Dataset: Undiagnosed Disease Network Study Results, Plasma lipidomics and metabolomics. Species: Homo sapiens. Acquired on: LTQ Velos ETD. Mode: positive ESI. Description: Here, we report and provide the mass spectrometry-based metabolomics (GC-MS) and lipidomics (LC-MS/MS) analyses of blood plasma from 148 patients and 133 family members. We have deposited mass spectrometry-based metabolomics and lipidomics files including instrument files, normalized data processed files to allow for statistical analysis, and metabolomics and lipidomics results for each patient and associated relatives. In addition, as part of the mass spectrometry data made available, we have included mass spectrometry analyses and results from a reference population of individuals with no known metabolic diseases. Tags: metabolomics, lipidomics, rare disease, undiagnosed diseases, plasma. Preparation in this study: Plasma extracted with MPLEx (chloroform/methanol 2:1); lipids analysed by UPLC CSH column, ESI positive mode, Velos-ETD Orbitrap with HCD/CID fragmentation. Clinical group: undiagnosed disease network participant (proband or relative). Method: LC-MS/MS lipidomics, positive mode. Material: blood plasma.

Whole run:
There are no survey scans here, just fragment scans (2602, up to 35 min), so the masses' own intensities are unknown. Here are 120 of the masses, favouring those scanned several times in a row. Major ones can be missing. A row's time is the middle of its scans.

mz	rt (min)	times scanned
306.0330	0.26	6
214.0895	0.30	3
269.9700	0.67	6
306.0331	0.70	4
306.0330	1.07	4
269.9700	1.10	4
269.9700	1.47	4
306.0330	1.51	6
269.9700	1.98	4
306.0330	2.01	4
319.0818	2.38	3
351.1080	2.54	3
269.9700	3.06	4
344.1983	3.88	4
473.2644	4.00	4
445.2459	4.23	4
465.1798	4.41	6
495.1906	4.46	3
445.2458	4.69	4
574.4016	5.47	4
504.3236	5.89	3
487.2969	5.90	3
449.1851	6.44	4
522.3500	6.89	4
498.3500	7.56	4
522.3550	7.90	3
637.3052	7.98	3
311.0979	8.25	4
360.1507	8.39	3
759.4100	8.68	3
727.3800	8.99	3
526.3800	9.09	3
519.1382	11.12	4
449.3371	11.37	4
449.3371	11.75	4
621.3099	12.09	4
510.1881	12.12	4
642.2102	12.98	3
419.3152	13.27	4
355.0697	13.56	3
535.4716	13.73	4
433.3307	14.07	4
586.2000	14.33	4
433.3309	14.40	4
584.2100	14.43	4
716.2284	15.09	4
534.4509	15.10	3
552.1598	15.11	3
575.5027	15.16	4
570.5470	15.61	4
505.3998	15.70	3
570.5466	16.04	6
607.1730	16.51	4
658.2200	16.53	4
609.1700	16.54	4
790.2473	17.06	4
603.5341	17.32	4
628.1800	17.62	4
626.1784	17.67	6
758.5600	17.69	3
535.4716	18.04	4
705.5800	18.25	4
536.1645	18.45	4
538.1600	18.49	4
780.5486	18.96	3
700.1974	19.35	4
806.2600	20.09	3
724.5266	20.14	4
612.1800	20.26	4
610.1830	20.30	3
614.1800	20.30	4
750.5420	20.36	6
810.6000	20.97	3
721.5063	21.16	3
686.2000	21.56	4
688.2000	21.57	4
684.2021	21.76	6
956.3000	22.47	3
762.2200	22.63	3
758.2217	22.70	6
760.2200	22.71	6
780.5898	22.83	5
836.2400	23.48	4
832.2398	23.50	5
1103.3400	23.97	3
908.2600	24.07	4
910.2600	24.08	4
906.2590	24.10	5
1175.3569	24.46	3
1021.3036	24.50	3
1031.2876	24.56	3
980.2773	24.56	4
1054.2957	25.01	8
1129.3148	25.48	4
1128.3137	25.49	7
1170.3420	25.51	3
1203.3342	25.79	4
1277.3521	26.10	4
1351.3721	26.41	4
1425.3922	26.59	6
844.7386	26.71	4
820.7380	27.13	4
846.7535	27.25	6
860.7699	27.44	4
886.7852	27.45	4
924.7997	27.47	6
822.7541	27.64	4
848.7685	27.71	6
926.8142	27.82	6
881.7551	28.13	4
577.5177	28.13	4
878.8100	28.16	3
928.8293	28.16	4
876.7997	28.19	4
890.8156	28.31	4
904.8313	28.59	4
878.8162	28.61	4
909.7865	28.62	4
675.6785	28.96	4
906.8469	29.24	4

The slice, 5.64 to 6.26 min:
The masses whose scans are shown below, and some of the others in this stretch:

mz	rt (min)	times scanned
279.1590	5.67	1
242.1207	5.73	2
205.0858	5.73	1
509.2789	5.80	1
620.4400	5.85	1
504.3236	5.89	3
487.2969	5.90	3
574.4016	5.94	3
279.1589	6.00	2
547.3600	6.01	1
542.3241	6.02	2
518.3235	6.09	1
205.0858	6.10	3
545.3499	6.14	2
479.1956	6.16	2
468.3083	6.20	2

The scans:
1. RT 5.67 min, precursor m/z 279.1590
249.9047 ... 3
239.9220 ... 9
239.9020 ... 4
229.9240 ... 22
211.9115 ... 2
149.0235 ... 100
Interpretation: C16H23O4+; most likely C16H22O4 as [M+H]+. No structure assigned. A better scan would help confirm this.
Peak formulas, by exact mass: 149.0235 C8H5O3+

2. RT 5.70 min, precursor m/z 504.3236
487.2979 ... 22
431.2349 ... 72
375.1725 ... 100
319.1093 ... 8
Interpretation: Ion formula probably C29H47NO4P+.
Peak formulas, by exact mass: 319.1093 C17H20O4P+ | 375.1725 C21H28O4P+ | 431.2349 C25H36O4P+ (C4H11N lost) | 487.2979 C29H44O4P+ (NH3 lost)
Chance of each structure for C29H43O4P [M+NH4]+: 0.47 CC(C)(C)c1cc2c(c(C(C)(C)C)c1)OP(=O)(O)Oc1c(cc(C(C)(C)C)cc1C(C)(C)C)C2 | 0.53 something else

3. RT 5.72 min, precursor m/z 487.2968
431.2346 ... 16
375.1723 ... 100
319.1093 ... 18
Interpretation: [M+H]+ of C29H43O4P; best candidate, uncertain: CC(C)(C)c1cc2c(c(C(C)(C)C)c1)OP(=O)(O)Oc1c(cc(C(C)(C)C)cc1C(C)(C)C)C2. Class: Organic phosphoric acids and derivatives.
Peak formulas, by exact mass: 319.1093 C17H20O4P+ | 375.1723 C21H28O4P+ | 431.2346 C25H36O4P+ (C4H8 lost)
Chance of each structure for C29H43O4P [M+H]+: 0.53 CC(C)(C)c1cc2c(c(C(C)(C)C)c1)OP(=O)(O)Oc1c(cc(C(C)(C)C)cc1C(C)(C)C)C2 | 0.04 CC(C)(C)c1ccc2c(C(C)(C)C)c1Cc1c(C(C)(C)C)ccc(c1C(C)(C)C)OP(=O)(O)O2 | 0.04 COP1(=O)Oc2c(cc(C(C)(C)C)cc2C(C)(C)C)-c2cc(C(C)(C)C)cc(C(C)(C)C)c2O1 | 0.04 CC(C)(C)c1cc2c(c(C(C)(C)C)c1)Cc1c(cc(C(C)(C)C)cc1C(C)(C)C)OP(=O)(O)O2 | 0.35 something else

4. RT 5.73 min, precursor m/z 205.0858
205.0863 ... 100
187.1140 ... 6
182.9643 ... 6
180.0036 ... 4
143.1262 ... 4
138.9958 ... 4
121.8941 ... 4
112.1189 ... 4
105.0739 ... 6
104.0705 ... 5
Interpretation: Ion formula probably C12H13O3+. A better scan would help confirm this.

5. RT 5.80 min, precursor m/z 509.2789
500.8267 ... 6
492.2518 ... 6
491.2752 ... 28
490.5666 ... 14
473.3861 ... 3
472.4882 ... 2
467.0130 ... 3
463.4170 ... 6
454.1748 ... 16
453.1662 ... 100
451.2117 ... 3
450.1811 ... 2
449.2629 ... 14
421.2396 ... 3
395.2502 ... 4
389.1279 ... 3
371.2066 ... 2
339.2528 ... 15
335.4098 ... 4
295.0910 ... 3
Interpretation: The ion is C29H43NaO4P+. This ion alone may not settle the call.

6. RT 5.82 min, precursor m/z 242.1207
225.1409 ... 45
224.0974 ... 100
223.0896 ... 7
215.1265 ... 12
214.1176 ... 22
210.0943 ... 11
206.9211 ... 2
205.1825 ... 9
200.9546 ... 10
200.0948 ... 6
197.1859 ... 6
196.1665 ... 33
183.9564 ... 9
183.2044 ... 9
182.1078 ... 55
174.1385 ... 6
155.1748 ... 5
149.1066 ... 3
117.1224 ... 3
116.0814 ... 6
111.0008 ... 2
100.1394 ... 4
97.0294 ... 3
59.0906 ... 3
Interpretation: Precursor loses CH4O to 210.0943. Low-mass fragments fit 116.0814 C4H10N3O+.

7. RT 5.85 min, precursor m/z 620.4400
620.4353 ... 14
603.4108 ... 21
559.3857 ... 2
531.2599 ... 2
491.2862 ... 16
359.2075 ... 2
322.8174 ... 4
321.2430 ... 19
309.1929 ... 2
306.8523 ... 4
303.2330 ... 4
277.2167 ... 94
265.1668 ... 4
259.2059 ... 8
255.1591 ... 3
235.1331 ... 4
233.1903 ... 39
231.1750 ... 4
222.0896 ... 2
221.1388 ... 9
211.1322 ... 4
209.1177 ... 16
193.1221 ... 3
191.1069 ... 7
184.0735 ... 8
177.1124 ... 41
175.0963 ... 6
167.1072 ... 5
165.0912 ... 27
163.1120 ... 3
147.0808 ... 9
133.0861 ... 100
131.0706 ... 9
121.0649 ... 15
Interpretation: Low-mass fragments fit 165.0912 C10H13O2+, 133.0861 C6H13O3+, 131.0706 C6H11O3+, 121.0649 C8H9O+. Possible markers: 133.0861 (polyethylene glycol unit).

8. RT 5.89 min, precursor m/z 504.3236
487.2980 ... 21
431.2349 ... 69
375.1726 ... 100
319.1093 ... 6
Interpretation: Elutes with scan 3, and the two masses fit one molecule, C29H43O4P, as [M+H]+ there and [M+NH4]+ here. The ion is then C29H47NO4P+.
Peak formulas, by exact mass: 319.1093 C17H20O4P+ | 375.1726 C21H28O4P+ | 431.2349 C25H36O4P+ (C4H11N lost) | 487.2980 C29H44O4P+ (NH3 lost)
Chance of each structure for C29H43O4P [M+NH4]+: 0.47 CC(C)(C)c1cc2c(c(C(C)(C)C)c1)OP(=O)(O)Oc1c(cc(C(C)(C)C)cc1C(C)(C)C)C2 | 0.53 something else

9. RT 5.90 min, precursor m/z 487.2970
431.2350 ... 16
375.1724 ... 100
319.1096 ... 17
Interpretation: [M+H]+ of C29H43O4P; best candidate, uncertain: CC(C)(C)c1cc2c(c(C(C)(C)C)c1)OP(=O)(O)Oc1c(cc(C(C)(C)C)cc1C(C)(C)C)C2. Class: Organic phosphoric acids and derivatives.
Peak formulas, by exact mass: 319.1096 C17H20O4P+ | 375.1724 C21H28O4P+ | 431.2350 C25H36O4P+ (C4H8 lost)
Chance of each structure for C29H43O4P [M+H]+: 0.54 CC(C)(C)c1cc2c(c(C(C)(C)C)c1)OP(=O)(O)Oc1c(cc(C(C)(C)C)cc1C(C)(C)C)C2 | 0.04 CC(C)(C)c1ccc2c(C(C)(C)C)c1Cc1c(C(C)(C)C)ccc(c1C(C)(C)C)OP(=O)(O)O2 | 0.04 COP1(=O)Oc2c(cc(C(C)(C)C)cc2C(C)(C)C)-c2cc(C(C)(C)C)cc(C(C)(C)C)c2O1 | 0.04 CC(C)(C)c1cc2c(c(C(C)(C)C)c1)Cc1c(cc(C(C)(C)C)cc1C(C)(C)C)OP(=O)(O)O2 | 0.34 something else

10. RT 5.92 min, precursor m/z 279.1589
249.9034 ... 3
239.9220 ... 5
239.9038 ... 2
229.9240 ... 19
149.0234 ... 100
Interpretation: C16H23O4+; most likely C16H22O4 as [M+H]+. No structure assigned.
Peak formulas, by exact mass: 149.0234 C8H5O3+

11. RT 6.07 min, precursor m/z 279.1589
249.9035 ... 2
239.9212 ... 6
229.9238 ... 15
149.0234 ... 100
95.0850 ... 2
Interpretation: C16H23O4+; most likely C16H22O4 as [M+H]+. No structure assigned. Class: Benzene and substituted derivatives.
Peak formulas, by exact mass: 149.0234 C8H5O3+

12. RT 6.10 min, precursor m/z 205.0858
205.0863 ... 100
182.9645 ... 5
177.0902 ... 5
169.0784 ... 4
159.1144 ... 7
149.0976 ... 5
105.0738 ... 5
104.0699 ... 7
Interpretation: Ion formula probably C12H13O3+. A better scan would help confirm this.

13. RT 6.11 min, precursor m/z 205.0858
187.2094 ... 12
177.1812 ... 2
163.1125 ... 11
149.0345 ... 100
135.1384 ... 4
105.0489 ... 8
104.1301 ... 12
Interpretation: Ion formula probably C12H13O3+. A better scan would help confirm this. Some main peaks are unassigned, so the spectrum may be mixed.

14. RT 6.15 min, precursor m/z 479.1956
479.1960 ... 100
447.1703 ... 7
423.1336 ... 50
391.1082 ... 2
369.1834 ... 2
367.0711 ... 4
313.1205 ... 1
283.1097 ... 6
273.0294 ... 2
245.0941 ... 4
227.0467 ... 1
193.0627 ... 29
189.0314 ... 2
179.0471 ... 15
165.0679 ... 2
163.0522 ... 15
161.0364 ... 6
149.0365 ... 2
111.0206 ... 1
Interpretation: Ion formula probably C21H37O8P2+.
Peak formulas, by exact mass: 149.0365 C5H10O3P+ | 161.0364 C6H10O3P+ | 163.0522 C6H12O3P+ | 165.0679 C6H14O3P+ | 179.0471 C6H12O4P+ | 189.0314 C7H10O4P+ | 193.0627 C7H14O4P+ | 245.0941 C11H18O4P+ | 283.1097 C14H20O4P+ | 367.0711 C13H21O8P2+ | 423.1336 C17H29O8P2+ (C4H8 lost) | 447.1703 C20H33O7P2+ (CH4O lost) | 479.1960 C21H37O8P2+ precursor

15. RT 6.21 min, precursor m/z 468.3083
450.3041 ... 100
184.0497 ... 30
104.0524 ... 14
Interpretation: The ion is C22H47NO7P+. A better scan would help confirm this.

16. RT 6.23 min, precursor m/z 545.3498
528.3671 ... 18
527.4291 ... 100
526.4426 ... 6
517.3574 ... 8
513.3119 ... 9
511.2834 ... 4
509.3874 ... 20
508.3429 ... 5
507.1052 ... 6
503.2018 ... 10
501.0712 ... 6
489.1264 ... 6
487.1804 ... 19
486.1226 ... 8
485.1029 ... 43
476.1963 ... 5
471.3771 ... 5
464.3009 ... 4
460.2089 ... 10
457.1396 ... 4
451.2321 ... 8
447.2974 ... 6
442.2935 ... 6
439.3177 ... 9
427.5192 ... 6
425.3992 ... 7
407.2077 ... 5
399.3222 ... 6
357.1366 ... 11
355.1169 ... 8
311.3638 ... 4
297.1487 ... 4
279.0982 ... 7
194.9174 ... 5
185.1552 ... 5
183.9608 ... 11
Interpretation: Ion formula probably C31H50N2O4P+. This ion alone may not settle the call. Some main peaks are unassigned, so the spectrum may be mixed.

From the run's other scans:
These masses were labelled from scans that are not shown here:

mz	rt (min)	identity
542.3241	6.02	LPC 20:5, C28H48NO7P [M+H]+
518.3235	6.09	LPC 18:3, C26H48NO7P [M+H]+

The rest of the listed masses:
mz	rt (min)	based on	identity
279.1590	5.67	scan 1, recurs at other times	probably C16H22O4 [M+H]+ (perhaps background, or a peak's tail)
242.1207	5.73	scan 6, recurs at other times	unassigned (perhaps background, or a peak's tail)
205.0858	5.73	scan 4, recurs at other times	tentatively C12H13O3+ (perhaps background, or a peak's tail)
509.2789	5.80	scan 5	probably C29H43NaO4P+
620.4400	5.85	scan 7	unassigned
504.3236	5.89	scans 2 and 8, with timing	probably [M+NH4]+ of the molecule that gives 487.2969 (C29H43O4P), usually a lab contaminant
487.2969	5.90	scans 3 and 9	tentatively CC(C)(C)c1cc2c(c(C(C)(C)C)c1)OP(=O)(O)Oc1c(cc(C(C)(C)C)cc1C(C)(C)C)C2, C29H43O4P [M+H]+, usually a lab contaminant
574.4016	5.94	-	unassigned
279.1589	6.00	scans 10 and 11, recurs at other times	probably C16H22O4 [M+H]+ (perhaps background, or a peak's tail)
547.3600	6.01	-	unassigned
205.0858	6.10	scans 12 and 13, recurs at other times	tentatively C12H13O3+ (perhaps background, or a peak's tail)
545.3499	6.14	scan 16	tentatively C31H50N2O4P+ (the spectrum may be mixed)
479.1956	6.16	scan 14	tentatively C21H37O8P2+
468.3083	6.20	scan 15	probably C22H47NO7P+

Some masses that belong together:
- At 5.90 min, 2 masses probably come from one molecule, tentatively CC(C)(C)c1cc2c(c(C(C)(C)C)c1)OP(=O)(O)Oc1c(cc(C(C)(C)C)cc1C(C)(C)C)C2 (C29H43O4P), usually a lab contaminant: 487.2969 [M+H]+ and 504.3236 [M+NH4]+.